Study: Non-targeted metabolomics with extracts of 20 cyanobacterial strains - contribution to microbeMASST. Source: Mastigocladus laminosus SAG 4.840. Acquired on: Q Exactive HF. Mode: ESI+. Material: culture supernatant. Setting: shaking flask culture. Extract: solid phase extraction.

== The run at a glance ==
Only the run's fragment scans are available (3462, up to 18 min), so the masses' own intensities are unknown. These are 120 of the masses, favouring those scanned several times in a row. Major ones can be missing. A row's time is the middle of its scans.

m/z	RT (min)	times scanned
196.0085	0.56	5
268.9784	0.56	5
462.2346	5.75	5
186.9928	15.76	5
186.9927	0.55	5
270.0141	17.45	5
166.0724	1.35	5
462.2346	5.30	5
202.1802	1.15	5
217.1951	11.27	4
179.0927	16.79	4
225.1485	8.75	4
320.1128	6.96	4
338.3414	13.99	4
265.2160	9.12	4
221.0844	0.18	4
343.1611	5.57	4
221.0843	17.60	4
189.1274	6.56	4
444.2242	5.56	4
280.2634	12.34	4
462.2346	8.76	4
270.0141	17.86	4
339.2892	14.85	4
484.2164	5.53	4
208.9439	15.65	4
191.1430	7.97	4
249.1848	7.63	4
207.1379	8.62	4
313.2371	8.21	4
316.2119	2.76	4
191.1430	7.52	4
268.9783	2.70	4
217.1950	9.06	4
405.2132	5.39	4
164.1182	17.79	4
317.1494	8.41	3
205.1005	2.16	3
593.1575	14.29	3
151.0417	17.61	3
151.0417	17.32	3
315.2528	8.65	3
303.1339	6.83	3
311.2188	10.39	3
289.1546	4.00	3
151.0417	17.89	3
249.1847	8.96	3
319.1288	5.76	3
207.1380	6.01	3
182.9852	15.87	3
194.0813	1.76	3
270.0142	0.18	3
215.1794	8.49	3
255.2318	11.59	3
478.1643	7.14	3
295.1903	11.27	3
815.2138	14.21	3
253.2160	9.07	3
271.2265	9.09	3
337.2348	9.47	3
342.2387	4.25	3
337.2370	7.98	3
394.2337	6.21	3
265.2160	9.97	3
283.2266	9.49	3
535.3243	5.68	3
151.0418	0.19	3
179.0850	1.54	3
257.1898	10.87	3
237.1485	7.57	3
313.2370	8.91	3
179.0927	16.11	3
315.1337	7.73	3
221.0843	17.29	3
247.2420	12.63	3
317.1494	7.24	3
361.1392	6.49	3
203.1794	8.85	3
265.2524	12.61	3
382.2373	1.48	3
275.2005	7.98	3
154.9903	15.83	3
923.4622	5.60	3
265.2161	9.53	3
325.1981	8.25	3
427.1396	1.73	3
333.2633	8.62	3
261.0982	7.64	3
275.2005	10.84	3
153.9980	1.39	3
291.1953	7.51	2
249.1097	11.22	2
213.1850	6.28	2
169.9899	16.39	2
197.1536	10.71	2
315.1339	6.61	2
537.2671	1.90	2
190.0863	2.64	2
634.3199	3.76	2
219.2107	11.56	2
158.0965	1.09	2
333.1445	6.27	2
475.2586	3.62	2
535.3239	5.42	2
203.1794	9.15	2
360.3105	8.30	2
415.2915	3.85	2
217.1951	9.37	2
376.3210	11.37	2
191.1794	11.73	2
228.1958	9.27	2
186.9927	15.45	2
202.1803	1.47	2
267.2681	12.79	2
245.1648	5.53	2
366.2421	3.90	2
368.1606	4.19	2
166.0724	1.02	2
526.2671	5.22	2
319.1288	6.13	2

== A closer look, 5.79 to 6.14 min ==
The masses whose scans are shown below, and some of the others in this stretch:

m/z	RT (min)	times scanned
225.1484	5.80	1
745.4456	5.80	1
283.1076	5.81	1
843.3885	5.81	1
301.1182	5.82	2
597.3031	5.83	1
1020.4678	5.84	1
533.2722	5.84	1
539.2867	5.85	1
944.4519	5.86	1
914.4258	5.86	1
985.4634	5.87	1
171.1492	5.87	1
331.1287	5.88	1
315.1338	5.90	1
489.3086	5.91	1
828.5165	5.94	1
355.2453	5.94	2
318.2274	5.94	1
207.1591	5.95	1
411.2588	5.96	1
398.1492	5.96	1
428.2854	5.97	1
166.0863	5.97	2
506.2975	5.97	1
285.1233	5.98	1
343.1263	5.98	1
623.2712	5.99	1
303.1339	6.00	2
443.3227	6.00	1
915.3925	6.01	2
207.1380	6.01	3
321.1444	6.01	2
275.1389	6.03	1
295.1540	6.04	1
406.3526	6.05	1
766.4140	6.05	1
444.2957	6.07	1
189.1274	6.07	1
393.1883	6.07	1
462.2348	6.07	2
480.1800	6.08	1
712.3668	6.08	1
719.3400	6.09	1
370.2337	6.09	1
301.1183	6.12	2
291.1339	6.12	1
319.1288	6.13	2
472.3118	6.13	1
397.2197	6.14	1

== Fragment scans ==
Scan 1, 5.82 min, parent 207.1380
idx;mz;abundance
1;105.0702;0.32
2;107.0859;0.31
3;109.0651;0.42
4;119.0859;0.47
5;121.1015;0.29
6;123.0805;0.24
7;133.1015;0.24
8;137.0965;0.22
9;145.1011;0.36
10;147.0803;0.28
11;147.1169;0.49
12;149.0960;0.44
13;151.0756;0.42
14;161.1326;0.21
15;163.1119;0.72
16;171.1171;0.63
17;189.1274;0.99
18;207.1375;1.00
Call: The ion is C13H19O2+. (p = 1.00).
Annotated peaks:
  105.0702: C8H9+
  107.0859: C8H11+
  109.0651: C7H9O+ (loss of C6H10O)
  119.0859: C9H11+ (loss of C4H8O2)
  121.1015: C9H13+ (loss of C4H6O2)
  123.0805: C8H11O+ (loss of C5H8O)
  133.1015: C10H13+ (loss of C3H6O2)
  137.0965: C9H13O+ (loss of C4H6O)
  145.1011: C11H13+ (loss of C2H6O2)
  147.0803: C10H11O+ (loss of C3H8O)
  147.1169: C11H15+ (loss of C2H4O2)
  149.0960: C10H13O+ (loss of C3H6O)
  151.0756: C9H11O2+ (loss of C4H8)
  161.1326: C12H17+ (loss of CH2O2)
  163.1119: C11H15O+ (loss of C2H4O)
  171.1171: C13H15+ (loss of 2 H2O)
  189.1274: C13H17O+ (loss of H2O)
  207.1375: C13H19O2+ (precursor)

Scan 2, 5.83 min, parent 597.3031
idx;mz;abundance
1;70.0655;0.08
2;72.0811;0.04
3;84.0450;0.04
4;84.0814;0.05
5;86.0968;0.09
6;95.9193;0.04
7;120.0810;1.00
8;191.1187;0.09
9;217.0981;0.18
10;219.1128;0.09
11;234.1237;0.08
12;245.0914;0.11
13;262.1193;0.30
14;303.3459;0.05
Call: The ion is C30H41N6O7+. (p = 0.96). Likely class: Polypeptides. A better scan would help confirm this.
Annotated peaks:
  70.0655: C4H8N+
  72.0811: C4H10N+
  84.0814: C5H10N+
  86.0968: C5H12N+
  120.0810: C8H10N+
  191.1187: C11H15N2O+
  217.0981: C12H13N2O2+
  219.1128: C12H15N2O2+
  234.1237: C12H16N3O2+
  245.0914: C11H11N5O2+•
  262.1193: C13H16N3O3+

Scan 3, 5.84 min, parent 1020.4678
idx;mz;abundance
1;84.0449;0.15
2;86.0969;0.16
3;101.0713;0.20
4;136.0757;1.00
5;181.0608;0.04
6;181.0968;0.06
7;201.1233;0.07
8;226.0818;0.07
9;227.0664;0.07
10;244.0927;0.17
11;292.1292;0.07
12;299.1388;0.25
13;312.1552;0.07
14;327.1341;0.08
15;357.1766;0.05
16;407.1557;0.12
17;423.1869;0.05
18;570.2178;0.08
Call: Low-mass fragments fit 136.0757 C8H10NO+, 101.0713 C4H9N2O+, 86.0969 C5H12N+, 84.0449 C4H6NO+. Often a marker: 136.0757 (tyrosine immonium), 86.0969 (leucine or isoleucine immonium); isomers are possible. No formula scored well. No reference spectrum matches.

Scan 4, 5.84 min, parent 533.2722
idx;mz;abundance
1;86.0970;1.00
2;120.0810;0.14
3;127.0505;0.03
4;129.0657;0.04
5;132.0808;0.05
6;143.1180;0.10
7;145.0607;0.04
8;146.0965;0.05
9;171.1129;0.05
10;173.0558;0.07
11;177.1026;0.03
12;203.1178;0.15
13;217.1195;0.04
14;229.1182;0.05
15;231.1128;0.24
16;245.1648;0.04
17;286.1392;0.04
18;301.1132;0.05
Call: Low-mass fragments fit 173.0558 C6H9N2O4+, 146.0965 C10H12N+, 143.1180 C7H15N2O+, 120.0810 C8H10N+, 86.0970 C5H12N+. Often a marker: 86.0970 (leucine or isoleucine immonium); isomers are possible. No formula scored well. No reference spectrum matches.

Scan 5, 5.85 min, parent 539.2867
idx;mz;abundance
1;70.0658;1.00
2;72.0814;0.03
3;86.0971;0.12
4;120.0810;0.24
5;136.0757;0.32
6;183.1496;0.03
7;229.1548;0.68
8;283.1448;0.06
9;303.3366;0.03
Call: Ion formula probably C29H39N4O6+. (p = 0.84).
Annotated peaks:
  70.0658: C4H8N+
  86.0971: C5H12N+
  120.0810: C8H10N+
  136.0757: C8H10NO+
  229.1548: C11H21N2O3+
  283.1448: C17H19N2O2+

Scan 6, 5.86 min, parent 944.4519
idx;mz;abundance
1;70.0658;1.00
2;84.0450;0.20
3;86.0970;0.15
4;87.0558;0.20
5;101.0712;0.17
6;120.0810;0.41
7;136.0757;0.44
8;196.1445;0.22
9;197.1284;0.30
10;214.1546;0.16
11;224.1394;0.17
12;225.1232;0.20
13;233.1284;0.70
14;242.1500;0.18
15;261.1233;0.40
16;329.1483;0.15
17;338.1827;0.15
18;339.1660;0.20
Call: Low-mass fragments fit 136.0757 C8H10NO+, 120.0810 C8H10N+, 101.0712 C4H9N2O+, 87.0558 C3H7N2O+, 86.0970 C5H12N+, 84.0450 C4H6NO+, 70.0658 C4H8N+. Often a marker: 136.0757 (tyrosine immonium), 120.0810 (phenylalanine immonium), 84.0450 (glutamate or glutamine fragment); isomers are possible. No formula scored well. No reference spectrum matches.

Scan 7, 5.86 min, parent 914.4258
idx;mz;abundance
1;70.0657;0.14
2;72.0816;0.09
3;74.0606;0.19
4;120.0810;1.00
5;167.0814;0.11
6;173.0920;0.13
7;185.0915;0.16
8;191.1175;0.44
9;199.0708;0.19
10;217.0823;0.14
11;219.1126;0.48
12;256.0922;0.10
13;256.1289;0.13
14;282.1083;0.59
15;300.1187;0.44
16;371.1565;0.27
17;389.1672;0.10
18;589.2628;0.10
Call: Low-mass fragments fit 173.0920 C7H13N2O3+, 120.0810 C8H10N+, 74.0606 C3H8NO+, 70.0657 C4H8N+. Often a marker: 120.0810 (phenylalanine immonium); isomers are possible. No formula scored well. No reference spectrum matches.

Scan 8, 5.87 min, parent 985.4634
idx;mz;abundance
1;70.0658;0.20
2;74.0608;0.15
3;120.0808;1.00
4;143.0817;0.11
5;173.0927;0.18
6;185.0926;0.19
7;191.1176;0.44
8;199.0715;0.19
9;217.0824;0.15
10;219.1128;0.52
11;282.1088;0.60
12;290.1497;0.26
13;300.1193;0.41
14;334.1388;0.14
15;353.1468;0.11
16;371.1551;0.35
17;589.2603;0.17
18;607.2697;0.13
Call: Low-mass fragments fit 173.0927 C7H13N2O3+, 143.0817 C6H11N2O2+, 120.0808 C8H10N+. Often a marker: 120.0808 (phenylalanine immonium); isomers are possible. No formula scored well. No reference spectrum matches.

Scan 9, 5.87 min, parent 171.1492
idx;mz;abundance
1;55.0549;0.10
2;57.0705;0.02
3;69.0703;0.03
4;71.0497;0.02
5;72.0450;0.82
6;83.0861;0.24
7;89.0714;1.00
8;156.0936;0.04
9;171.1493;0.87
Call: C9H19N2O+; most likely C9H18N2O as [M+H]+. No structure assigned. (p = 0.90).
Annotated peaks:
  55.0549: C4H7+
  72.0450: C3H6NO+ (loss of C6H13N)
  83.0861: C6H11+ (loss of C3H8N2O)
  89.0714: C3H9N2O+ (loss of C6H10)
  171.1493: C9H19N2O+ (precursor)
Candidates for C9H18N2O [M+H]+, with the chance of each:
  3-Cyclohexyl-1,1-dimethylurea, CN(C)C(=O)NC1CCCCC1 28%
  something else 72%

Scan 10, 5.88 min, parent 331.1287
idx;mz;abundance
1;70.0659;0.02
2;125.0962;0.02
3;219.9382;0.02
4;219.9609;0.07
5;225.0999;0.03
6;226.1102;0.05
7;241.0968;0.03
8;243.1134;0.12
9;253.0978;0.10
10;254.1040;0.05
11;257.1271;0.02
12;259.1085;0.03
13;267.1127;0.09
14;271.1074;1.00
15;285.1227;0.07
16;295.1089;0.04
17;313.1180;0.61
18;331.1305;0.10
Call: C17H19N2O5+; most likely C17H18N2O5 as [M+H]+. No structure assigned. (p = 0.83).
Annotated peaks:
  243.1134: C14H15N2O2+ (loss of C3H4O3)
  253.0978: C15H13N2O2+ (loss of C2H6O3)
  267.1127: C16H15N2O2+ (loss of CH2O2 + H2O)
  271.1074: C15H15N2O3+ (loss of C2H4O2)
  331.1305: C17H19N2O5+ (precursor)

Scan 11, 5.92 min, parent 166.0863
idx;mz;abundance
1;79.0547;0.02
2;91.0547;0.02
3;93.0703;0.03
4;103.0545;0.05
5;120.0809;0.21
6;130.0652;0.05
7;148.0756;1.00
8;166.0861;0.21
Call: The ion is C9H12NO2+. May be an in-source fragment. (p = 1.00).
Annotated peaks:
  103.0545: C8H7+ (loss of CH5NO2)
  120.0809: C8H10N+ (loss of CH2O2)
  130.0652: C9H8N+ (loss of 2 H2O)
  148.0756: C9H10NO+ (loss of H2O)
  166.0861: C9H12NO2+ (precursor)

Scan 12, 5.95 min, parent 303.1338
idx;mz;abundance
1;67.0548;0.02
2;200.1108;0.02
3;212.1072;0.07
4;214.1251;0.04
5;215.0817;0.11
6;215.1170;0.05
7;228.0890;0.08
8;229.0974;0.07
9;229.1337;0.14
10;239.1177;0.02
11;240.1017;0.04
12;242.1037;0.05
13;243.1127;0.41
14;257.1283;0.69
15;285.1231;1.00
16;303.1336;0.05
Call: C16H19N2O4+; most likely C16H18N2O4 as [M+H]+. No structure assigned. (p = 0.97).
Annotated peaks:
  212.1072: C14H14NO+ (loss of C2H5NO3)
  215.0817: C12H11N2O2+ (loss of C4H8O2)
  229.0974: C13H13N2O2+ (loss of C3H6O2)
  229.1337: C14H17N2O+ (loss of C2H2O3)
  243.1127: C14H15N2O2+ (loss of C2H4O2)
  257.1283: C15H17N2O2+ (loss of CH2O2)
  285.1231: C16H17N2O3+ (loss of H2O)
  303.1336: C16H19N2O4+ (precursor)
Candidates for C16H18N2O4 [M+H]+, with the chance of each:
  C=CC1=C(C)C(=CC2=C(C)C(CCC(=O)O)C(=O)N2)NC1=O 26%
  C=CC1=C(C)C(=O)NC1=CC1=C(C)C(CCC(=O)O)C(=O)N1 26%
  something else 48%

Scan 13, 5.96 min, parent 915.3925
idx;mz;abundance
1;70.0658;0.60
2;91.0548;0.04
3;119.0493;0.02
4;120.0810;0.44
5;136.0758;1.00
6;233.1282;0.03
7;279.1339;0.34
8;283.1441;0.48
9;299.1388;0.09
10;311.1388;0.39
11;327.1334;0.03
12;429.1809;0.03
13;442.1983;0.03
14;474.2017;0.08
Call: Low-mass fragments fit 136.0758 C8H10NO+, 120.0810 C8H10N+, 70.0658 C4H8N+. Often a marker: 136.0758 (tyrosine immonium), 120.0810 (phenylalanine immonium), 70.0658 (proline immonium); isomers are possible. No formula scored well. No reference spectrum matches.

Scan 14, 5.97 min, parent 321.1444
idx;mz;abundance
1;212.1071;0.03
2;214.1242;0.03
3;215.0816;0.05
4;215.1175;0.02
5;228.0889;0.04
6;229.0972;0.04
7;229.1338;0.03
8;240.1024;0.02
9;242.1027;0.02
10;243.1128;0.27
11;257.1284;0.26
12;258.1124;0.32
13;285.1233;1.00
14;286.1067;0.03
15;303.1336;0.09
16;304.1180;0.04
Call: C16H21N2O5+; most likely C16H20N2O5 as [M+H]+. No structure assigned. (p = 0.89).
Annotated peaks:
  215.0816: C12H11N2O2+
  229.0972: C13H13N2O2+ (loss of C3H8O3)
  243.1128: C14H15N2O2+ (loss of C2H6O3)
  257.1284: C15H17N2O2+ (loss of CH2O2 + H2O)
  258.1124: C15H16NO3+ (loss of CH5NO2)
  285.1233: C16H17N2O3+ (loss of 2 H2O)
  304.1180: C16H18NO5+ (loss of NH3)

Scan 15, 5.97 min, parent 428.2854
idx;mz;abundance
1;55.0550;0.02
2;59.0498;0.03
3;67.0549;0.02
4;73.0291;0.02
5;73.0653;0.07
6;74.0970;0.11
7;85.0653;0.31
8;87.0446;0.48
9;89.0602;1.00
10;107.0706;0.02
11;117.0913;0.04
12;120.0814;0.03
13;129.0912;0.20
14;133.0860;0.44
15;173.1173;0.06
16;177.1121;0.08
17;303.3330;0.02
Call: [M+NH4]+ of C19H38O9; best candidate, uncertain: C=CCOCCOCCOCCOCCOCCOCCOCCOCCO. (p = 0.61). Likely class: Organooxygen compounds.
Annotated peaks:
  73.0653: C4H9O+
  85.0653: C5H9O+
  87.0446: C4H7O2+
  89.0602: C4H9O2+
  129.0912: C7H13O2+
  133.0860: C6H13O3+
  173.1173: C9H17O3+
  177.1121: C8H17O4+
Candidates for C19H38O9 [M+NH4]+, with the chance of each:
  C=CCOCCOCCOCCOCCOCCOCCOCCOCCO 61%
  C=C(C)OCCOCCOCCOCCOCCOCCOCCOCCO 5%
  something else 34%

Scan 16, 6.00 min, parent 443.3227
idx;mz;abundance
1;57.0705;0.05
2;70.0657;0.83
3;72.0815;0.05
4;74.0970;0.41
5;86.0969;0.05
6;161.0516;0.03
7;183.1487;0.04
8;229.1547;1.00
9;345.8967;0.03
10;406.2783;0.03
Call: Tentative formulas, best first: C22H43N4O5+, score 0.70. If right, neutral C22H42N4O5, [M+H]+. If C22H43N4O5+: assigned ions: 229.1547 C11H21N2O3+, 183.1487 C10H19N2O+, 86.0969 C5H12N+, 74.0970 C4H12N+, 72.0815 C4H10N+, 70.0657 C4H8N+, 57.0705 C4H9+. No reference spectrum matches.

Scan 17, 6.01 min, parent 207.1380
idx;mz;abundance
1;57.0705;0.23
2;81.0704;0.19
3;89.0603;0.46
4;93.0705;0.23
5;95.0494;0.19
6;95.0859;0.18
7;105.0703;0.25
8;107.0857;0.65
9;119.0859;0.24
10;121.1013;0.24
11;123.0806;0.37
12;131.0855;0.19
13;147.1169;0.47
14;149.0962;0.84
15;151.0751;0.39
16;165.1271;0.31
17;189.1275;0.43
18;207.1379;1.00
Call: The ion is C13H19O2+. (p = 1.00).
Annotated peaks:
  57.0705: C4H9+
  81.0704: C6H9+
  93.0705: C7H9+
  95.0494: C6H7O+
  95.0859: C7H11+
  105.0703: C8H9+
  107.0857: C8H11+
  119.0859: C9H11+ (loss of C4H8O2)
  121.1013: C9H13+ (loss of C4H6O2)
  123.0806: C8H11O+ (loss of C5H8O)
  131.0855: C10H11+ (loss of C3H8O2)
  147.1169: C11H15+ (loss of C2H4O2)
  149.0962: C10H13O+ (loss of C3H6O)
  151.0751: C9H11O2+ (loss of C4H8)
  165.1271: C11H17O+ (loss of C2H2O)
  189.1275: C13H17O+ (loss of H2O)
  207.1379: C13H19O2+ (precursor)

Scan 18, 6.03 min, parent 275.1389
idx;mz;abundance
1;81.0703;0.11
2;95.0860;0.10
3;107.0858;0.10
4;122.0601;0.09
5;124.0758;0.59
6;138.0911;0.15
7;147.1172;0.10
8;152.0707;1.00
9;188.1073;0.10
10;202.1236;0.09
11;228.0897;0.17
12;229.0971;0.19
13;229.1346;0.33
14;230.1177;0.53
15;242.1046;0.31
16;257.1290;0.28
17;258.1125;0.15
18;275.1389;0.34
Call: C15H19N2O3+; most likely C15H18N2O3 as [M+H]+. No structure assigned. (p = 0.73).
Annotated peaks:
  81.0703: C6H9+
  95.0860: C7H11+
  107.0858: C8H11+
  122.0601: C7H8NO+
  124.0758: C7H10NO+
  138.0911: C8H12NO+
  147.1172: C11H15+
  152.0707: C8H10NO2+
  188.1073: C12H14NO+ (loss of C3H5NO2)
  202.1236: C13H16NO+ (loss of C2H3NO2)
  228.0897: C13H12N2O2+•
  229.0971: C13H13N2O2+ (loss of C2H6O)
  229.1346: C14H17N2O+ (loss of CH2O2)
  230.1177: C14H16NO2+ (loss of CH3NO)
  257.1290: C15H17N2O2+ (loss of H2O)
  258.1125: C15H16NO3+ (loss of NH3)
  275.1389: C15H19N2O3+ (precursor)

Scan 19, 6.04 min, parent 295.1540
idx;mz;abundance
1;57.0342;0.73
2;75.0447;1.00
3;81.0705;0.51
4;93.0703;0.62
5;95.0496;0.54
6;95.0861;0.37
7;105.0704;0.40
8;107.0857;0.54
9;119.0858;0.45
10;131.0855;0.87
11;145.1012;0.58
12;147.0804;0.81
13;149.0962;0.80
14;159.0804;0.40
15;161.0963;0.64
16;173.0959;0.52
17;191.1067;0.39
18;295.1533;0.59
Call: The ion is C16H23O5+. (p = 1.00).
Annotated peaks:
  57.0342: C3H5O+
  75.0447: C3H7O2+
  81.0705: C6H9+
  93.0703: C7H9+
  95.0496: C6H7O+
  95.0861: C7H11+
  105.0704: C8H9+
  107.0857: C8H11+
  119.0858: C9H11+
  131.0855: C10H11+
  145.1012: C11H13+
  147.0804: C10H11O+
  149.0962: C10H13O+
  159.0804: C11H11O+
  161.0963: C11H13O+
  173.0959: C12H13O+
  191.1067: C12H15O2+
  295.1533: C16H23O5+ (precursor)

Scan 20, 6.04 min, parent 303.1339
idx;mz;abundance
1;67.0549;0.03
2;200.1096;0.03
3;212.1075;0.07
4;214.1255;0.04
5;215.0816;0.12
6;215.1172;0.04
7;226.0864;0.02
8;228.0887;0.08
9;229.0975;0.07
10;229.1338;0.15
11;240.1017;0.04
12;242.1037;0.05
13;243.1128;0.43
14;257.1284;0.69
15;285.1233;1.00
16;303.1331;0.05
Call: Appears at about the same time as scan 14, and together they fit one molecule, C16H20N2O5, as [M+H]+ there and [M+H-H2O]+ here. The ion is then C16H19N2O4+.
Annotated peaks:
  212.1075: C14H14NO+ (loss of C2H5NO3)
  215.0816: C12H11N2O2+ (loss of C4H8O2)
  229.0975: C13H13N2O2+ (loss of C3H6O2)
  229.1338: C14H17N2O+ (loss of C2H2O3)
  243.1128: C14H15N2O2+ (loss of C2H4O2)
  257.1284: C15H17N2O2+ (loss of CH2O2)
  285.1233: C16H17N2O3+ (loss of H2O)
  303.1331: C16H19N2O4+ (precursor)

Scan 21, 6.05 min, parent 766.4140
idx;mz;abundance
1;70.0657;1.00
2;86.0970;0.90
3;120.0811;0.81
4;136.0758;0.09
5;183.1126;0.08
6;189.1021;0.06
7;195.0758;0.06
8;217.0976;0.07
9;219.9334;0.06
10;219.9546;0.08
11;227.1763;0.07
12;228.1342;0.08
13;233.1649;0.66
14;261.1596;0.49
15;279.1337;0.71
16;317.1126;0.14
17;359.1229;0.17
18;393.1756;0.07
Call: Low-mass fragments fit 136.0758 C8H10NO+, 120.0811 C8H10N+, 86.0970 C5H12N+, 70.0657 C4H8N+. Often a marker: 120.0811 (phenylalanine immonium), 86.0970 (leucine or isoleucine immonium), 70.0657 (proline immonium); isomers are possible. No formula scored well. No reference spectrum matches.

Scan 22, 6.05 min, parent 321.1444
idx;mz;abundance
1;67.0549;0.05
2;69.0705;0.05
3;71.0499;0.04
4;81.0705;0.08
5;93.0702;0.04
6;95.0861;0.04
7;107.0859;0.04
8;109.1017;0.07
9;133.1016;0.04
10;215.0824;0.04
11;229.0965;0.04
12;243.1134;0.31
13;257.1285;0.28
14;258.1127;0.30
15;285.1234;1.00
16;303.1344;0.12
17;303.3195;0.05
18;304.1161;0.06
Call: C16H21N2O5+; most likely C16H20N2O5 as [M+H]+. No structure assigned. (p = 0.84).
Annotated peaks:
  67.0549: C5H7+
  69.0705: C5H9+
  81.0705: C6H9+
  93.0702: C7H9+
  95.0861: C7H11+
  109.1017: C8H13+
  243.1134: C14H15N2O2+ (loss of C2H6O3)
  257.1285: C15H17N2O2+ (loss of CH2O2 + H2O)
  258.1127: C15H16NO3+ (loss of CH5NO2)
  285.1234: C16H17N2O3+ (loss of 2 H2O)
  303.1344: C16H19N2O4+ (loss of H2O)

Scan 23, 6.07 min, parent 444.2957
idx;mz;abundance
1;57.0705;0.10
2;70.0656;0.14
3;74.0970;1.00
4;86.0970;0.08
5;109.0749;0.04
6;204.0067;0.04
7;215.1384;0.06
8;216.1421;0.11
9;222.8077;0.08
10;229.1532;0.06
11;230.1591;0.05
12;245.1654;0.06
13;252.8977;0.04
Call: Low-mass fragments fit 86.0970 C5H12N+, 74.0970 C4H12N+, 70.0656 C4H8N+. No formula scored well. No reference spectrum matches.

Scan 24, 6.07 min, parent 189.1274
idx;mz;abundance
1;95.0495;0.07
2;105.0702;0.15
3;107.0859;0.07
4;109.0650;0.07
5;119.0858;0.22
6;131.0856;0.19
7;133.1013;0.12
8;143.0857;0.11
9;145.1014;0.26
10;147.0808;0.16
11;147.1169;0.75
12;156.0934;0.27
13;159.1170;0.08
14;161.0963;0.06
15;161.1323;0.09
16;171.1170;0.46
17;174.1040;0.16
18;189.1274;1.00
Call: The ion is C13H17O+. (p = 1.00).
Annotated peaks:
  95.0495: C6H7O+ (loss of C7H10)
  105.0702: C8H9+ (loss of C5H8O)
  107.0859: C8H11+ (loss of C5H6O)
  109.0650: C7H9O+ (loss of C6H8)
  119.0858: C9H11+ (loss of C4H6O)
  131.0856: C10H11+ (loss of C3H6O)
  133.1013: C10H13+ (loss of C3H4O)
  143.0857: C11H11+ (loss of C2H6O)
  145.1014: C11H13+ (loss of C2H4O)
  147.0808: C10H11O+ (loss of C3H6)
  147.1169: C11H15+ (loss of C2H2O)
  156.0934: C12H12+•
  159.1170: C12H15+ (loss of CH2O)
  161.0963: C11H13O+ (loss of C2H4)
  161.1323: C12H17+ (loss of CO)
  171.1170: C13H15+ (loss of H2O)
  174.1040: C12H14O+•
  189.1274: C13H17O+ (precursor)

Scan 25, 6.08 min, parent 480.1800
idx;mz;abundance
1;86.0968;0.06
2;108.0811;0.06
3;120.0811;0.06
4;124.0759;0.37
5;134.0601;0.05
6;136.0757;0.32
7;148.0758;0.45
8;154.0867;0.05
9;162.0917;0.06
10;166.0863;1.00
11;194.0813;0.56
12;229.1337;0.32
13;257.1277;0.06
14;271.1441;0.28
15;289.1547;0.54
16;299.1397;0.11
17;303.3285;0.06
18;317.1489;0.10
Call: Low-mass fragments fit 148.0758 C9H10NO+, 136.0757 C8H10NO+, 124.0759 C7H10NO+, 120.0811 C8H10N+, 108.0811 C7H10N+, 86.0968 C5H12N+. Often a marker: 136.0757 (tyrosine immonium); isomers are possible. Tentative formulas, best first: C22H30N3O7S+, score 0.33. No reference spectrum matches.

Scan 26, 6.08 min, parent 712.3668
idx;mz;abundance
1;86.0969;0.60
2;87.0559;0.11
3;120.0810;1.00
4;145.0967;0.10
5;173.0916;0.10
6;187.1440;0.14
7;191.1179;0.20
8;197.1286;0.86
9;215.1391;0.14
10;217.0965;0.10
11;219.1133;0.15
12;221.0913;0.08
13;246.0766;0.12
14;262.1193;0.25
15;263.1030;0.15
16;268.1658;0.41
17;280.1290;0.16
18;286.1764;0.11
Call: Low-mass fragments fit 120.0810 C8H10N+, 87.0559 C3H7N2O+, 86.0969 C5H12N+. Often a marker: 120.0810 (phenylalanine immonium), 86.0969 (leucine or isoleucine immonium); isomers are possible. No formula scored well. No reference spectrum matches.

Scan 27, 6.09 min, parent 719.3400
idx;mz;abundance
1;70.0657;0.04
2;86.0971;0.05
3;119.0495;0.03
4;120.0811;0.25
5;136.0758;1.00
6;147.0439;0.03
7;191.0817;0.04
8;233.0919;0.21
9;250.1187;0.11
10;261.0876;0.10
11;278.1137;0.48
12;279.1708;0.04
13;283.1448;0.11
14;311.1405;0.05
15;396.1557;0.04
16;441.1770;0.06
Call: C37H47N6O9+; most likely C37H46N6O9 as [M+H]+. No structure assigned. (p = 0.80).
Annotated peaks:
  86.0971: C5H12N+
  120.0811: C8H10N+
  136.0758: C8H10NO+
  233.0919: C12H13N2O3+
  250.1187: C12H16N3O3+
  261.0876: C13H13N2O4+
  278.1137: C13H16N3O4+
  283.1448: C17H19N2O2+
  311.1405: C18H19N2O3+
  441.1770: C22H25N4O6+
Candidates for C37H46N6O9 [M+H]+, with the chance of each:
  CC(C)CC(NC(=O)C(Cc1ccccc1)NC(=O)CNC(=O)CNC(=O)C(Cc1ccc(O)cc1)NC(=O)C(N)Cc1ccc(O)cc1)C(=O)O 4%
  CC(C)CC(NC(=O)C(Cc1ccc(O)cc1)NC(=O)C(Cc1ccccc1)NC(=O)CNC(=O)CNC(=O)C(N)Cc1ccc(O)cc1)C(=O)O (in silico) 4%
  CC(C)CC(NC(=O)C(Cc1ccc(O)cc1)NC(=O)C(Cc1ccccc1)NC(=O)C(Cc1ccc(O)cc1)NC(=O)C(N)CC(N)=O)C(=O)O (in silico) 3%
  something else 89%

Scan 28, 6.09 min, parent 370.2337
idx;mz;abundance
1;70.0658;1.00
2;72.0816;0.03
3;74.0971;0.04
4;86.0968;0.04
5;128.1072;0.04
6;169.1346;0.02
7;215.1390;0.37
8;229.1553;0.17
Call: C18H32N3O5+; most likely C18H31N3O5 as [M+H]+. No structure assigned. (p = 1.00).
Annotated peaks:
  70.0658: C4H8N+
  86.0968: C5H12N+
  215.1390: C10H19N2O3+
  229.1553: C11H21N2O3+
Candidates for C18H31N3O5 [M+H]+, with the chance of each:
  CCC(C)C(NC(C)=O)C(=O)N1CCCC1C(=O)NC(C(=O)O)C(C)C (in silico) 10%
  CC(=O)NC(CC(C)C)C(=O)N1CCCC1C(=O)NC(C(=O)O)C(C)C (in silico) 5%
  something else 85%

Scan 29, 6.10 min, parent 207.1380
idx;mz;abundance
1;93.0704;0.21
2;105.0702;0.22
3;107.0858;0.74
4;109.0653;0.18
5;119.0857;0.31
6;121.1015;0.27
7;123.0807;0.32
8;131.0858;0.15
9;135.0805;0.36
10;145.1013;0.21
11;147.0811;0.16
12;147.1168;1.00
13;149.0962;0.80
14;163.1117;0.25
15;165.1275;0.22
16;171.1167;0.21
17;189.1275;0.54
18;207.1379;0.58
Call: C13H19O2+; most likely C13H18O2 as [M+H]+. No structure assigned. (p = 0.78).
Annotated peaks:
  93.0704: C7H9+
  105.0702: C8H9+
  107.0858: C8H11+
  109.0653: C7H9O+ (loss of C6H10O)
  119.0857: C9H11+ (loss of C4H8O2)
  121.1015: C9H13+ (loss of C4H6O2)
  123.0807: C8H11O+ (loss of C5H8O)
  131.0858: C10H11+ (loss of C3H8O2)
  135.0805: C9H11O+ (loss of C4H8O)
  145.1013: C11H13+ (loss of C2H6O2)
  147.0811: C10H11O+ (loss of C3H8O)
  147.1168: C11H15+ (loss of C2H4O2)
  149.0962: C10H13O+ (loss of C3H6O)
  163.1117: C11H15O+ (loss of C2H4O)
  165.1275: C11H17O+ (loss of C2H2O)
  171.1167: C13H15+ (loss of 2 H2O)
  189.1275: C13H17O+ (loss of H2O)
  207.1379: C13H19O2+ (precursor)
Candidates for C13H18O2 [M+H]+, with the chance of each:
  4-Oxo-b-ionone, CC(=O)C=CC1=C(C)C(=O)CCC1(C)C 7%
  CC1=CCC2(O1)C(C)=CC(=O)CC2(C)C 6%
  3,5,5-trimethyl-4-[(E)-3-oxobut-1-enyl]cyclohex-3-en-1-one, CC(=O)C=CC1=C(C)CC(=O)CC1(C)C 5%
  something else 82%

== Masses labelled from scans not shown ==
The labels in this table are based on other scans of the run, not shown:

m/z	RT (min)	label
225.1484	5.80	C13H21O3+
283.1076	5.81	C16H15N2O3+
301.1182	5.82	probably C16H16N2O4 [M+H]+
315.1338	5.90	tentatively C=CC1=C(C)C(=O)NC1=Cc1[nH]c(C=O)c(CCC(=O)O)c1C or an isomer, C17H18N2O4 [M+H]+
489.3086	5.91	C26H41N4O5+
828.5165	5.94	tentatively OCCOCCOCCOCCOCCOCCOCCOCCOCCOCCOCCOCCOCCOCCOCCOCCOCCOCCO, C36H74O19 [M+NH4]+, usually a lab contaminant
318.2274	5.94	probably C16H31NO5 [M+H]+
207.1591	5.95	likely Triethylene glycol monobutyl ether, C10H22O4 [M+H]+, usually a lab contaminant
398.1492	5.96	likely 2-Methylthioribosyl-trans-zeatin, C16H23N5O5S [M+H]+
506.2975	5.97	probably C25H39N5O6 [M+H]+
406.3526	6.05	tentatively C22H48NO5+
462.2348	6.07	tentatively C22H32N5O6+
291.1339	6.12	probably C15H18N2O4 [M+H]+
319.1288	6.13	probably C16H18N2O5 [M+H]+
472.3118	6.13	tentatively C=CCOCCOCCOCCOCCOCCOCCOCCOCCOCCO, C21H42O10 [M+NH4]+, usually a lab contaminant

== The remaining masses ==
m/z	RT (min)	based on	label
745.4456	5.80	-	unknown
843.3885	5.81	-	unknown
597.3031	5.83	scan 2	probably C30H41N6O7+
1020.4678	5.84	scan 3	unknown
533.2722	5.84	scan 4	unknown
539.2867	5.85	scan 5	tentatively C29H39N4O6+
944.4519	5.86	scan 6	unknown
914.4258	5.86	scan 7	unknown
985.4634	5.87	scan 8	unknown
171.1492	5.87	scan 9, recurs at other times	probably C9H18N2O [M+H]+ (perhaps background, or a peak's tail)
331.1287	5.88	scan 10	probably C17H18N2O5 [M+H]+
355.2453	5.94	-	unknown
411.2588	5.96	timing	probably [M+H]+ of the molecule that gives 428.2854 (tentatively C=CCOCCOCCOCCOCCOCCOCCOCCOCCO), usually a lab contaminant
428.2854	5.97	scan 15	tentatively C=CCOCCOCCOCCOCCOCCOCCOCCOCCO, C19H38O9 [M+NH4]+, usually a lab contaminant
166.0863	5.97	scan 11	C9H12NO2+
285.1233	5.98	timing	probably [M+H-2H2O]+ of the molecule that gives 321.1444 (C16H20N2O5)
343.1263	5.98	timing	probably [M+Na]+ of the molecule that gives 321.1444 (C16H20N2O5)
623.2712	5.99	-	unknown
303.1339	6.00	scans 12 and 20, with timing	probably [M+H-H2O]+ of the molecule that gives 321.1444 (C16H20N2O5)
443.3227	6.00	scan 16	unknown
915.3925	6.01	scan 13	unknown
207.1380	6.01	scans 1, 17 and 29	probably C13H18O2 [M+H]+
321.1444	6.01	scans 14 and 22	probably C16H20N2O5 [M+H]+
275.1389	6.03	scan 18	probably C15H18N2O3 [M+H]+
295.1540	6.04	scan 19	C16H23O5+
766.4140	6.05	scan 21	unknown
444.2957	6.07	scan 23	unknown
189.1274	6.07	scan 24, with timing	probably [M+H-H2O]+ of the molecule that gives 207.1380 (C13H18O2)
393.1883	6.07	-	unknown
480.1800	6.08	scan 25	unknown
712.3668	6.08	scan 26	unknown
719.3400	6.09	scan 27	probably C37H46N6O9 [M+H]+
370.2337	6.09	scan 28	probably C18H31N3O5 [M+H]+
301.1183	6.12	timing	probably [M+H-H2O]+ of the molecule that gives 319.1288 (C16H18N2O5)
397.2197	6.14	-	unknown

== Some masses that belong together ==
- At 5.97 min, 2 masses probably come from one molecule, tentatively C=CCOCCOCCOCCOCCOCCOCCOCCOCCO (C19H38O9), usually a lab contaminant: 428.2854 [M+NH4]+ and 411.2588 [M+H]+.
- At 6.01 min, 2 masses probably come from one molecule, C13H18O2: 207.1380 [M+H]+ and 189.1274 [M+H-H2O]+.
- At 6.01 min, 4 masses probably come from one molecule, C16H20N2O5: 321.1444 [M+H]+, 343.1263 [M+Na]+, 303.1339 [M+H-H2O]+ and 285.1233 [M+H-2H2O]+.
- At 6.13 min, 2 masses probably come from one molecule, C16H18N2O5: 319.1288 [M+H]+ and 301.1183 [M+H-H2O]+.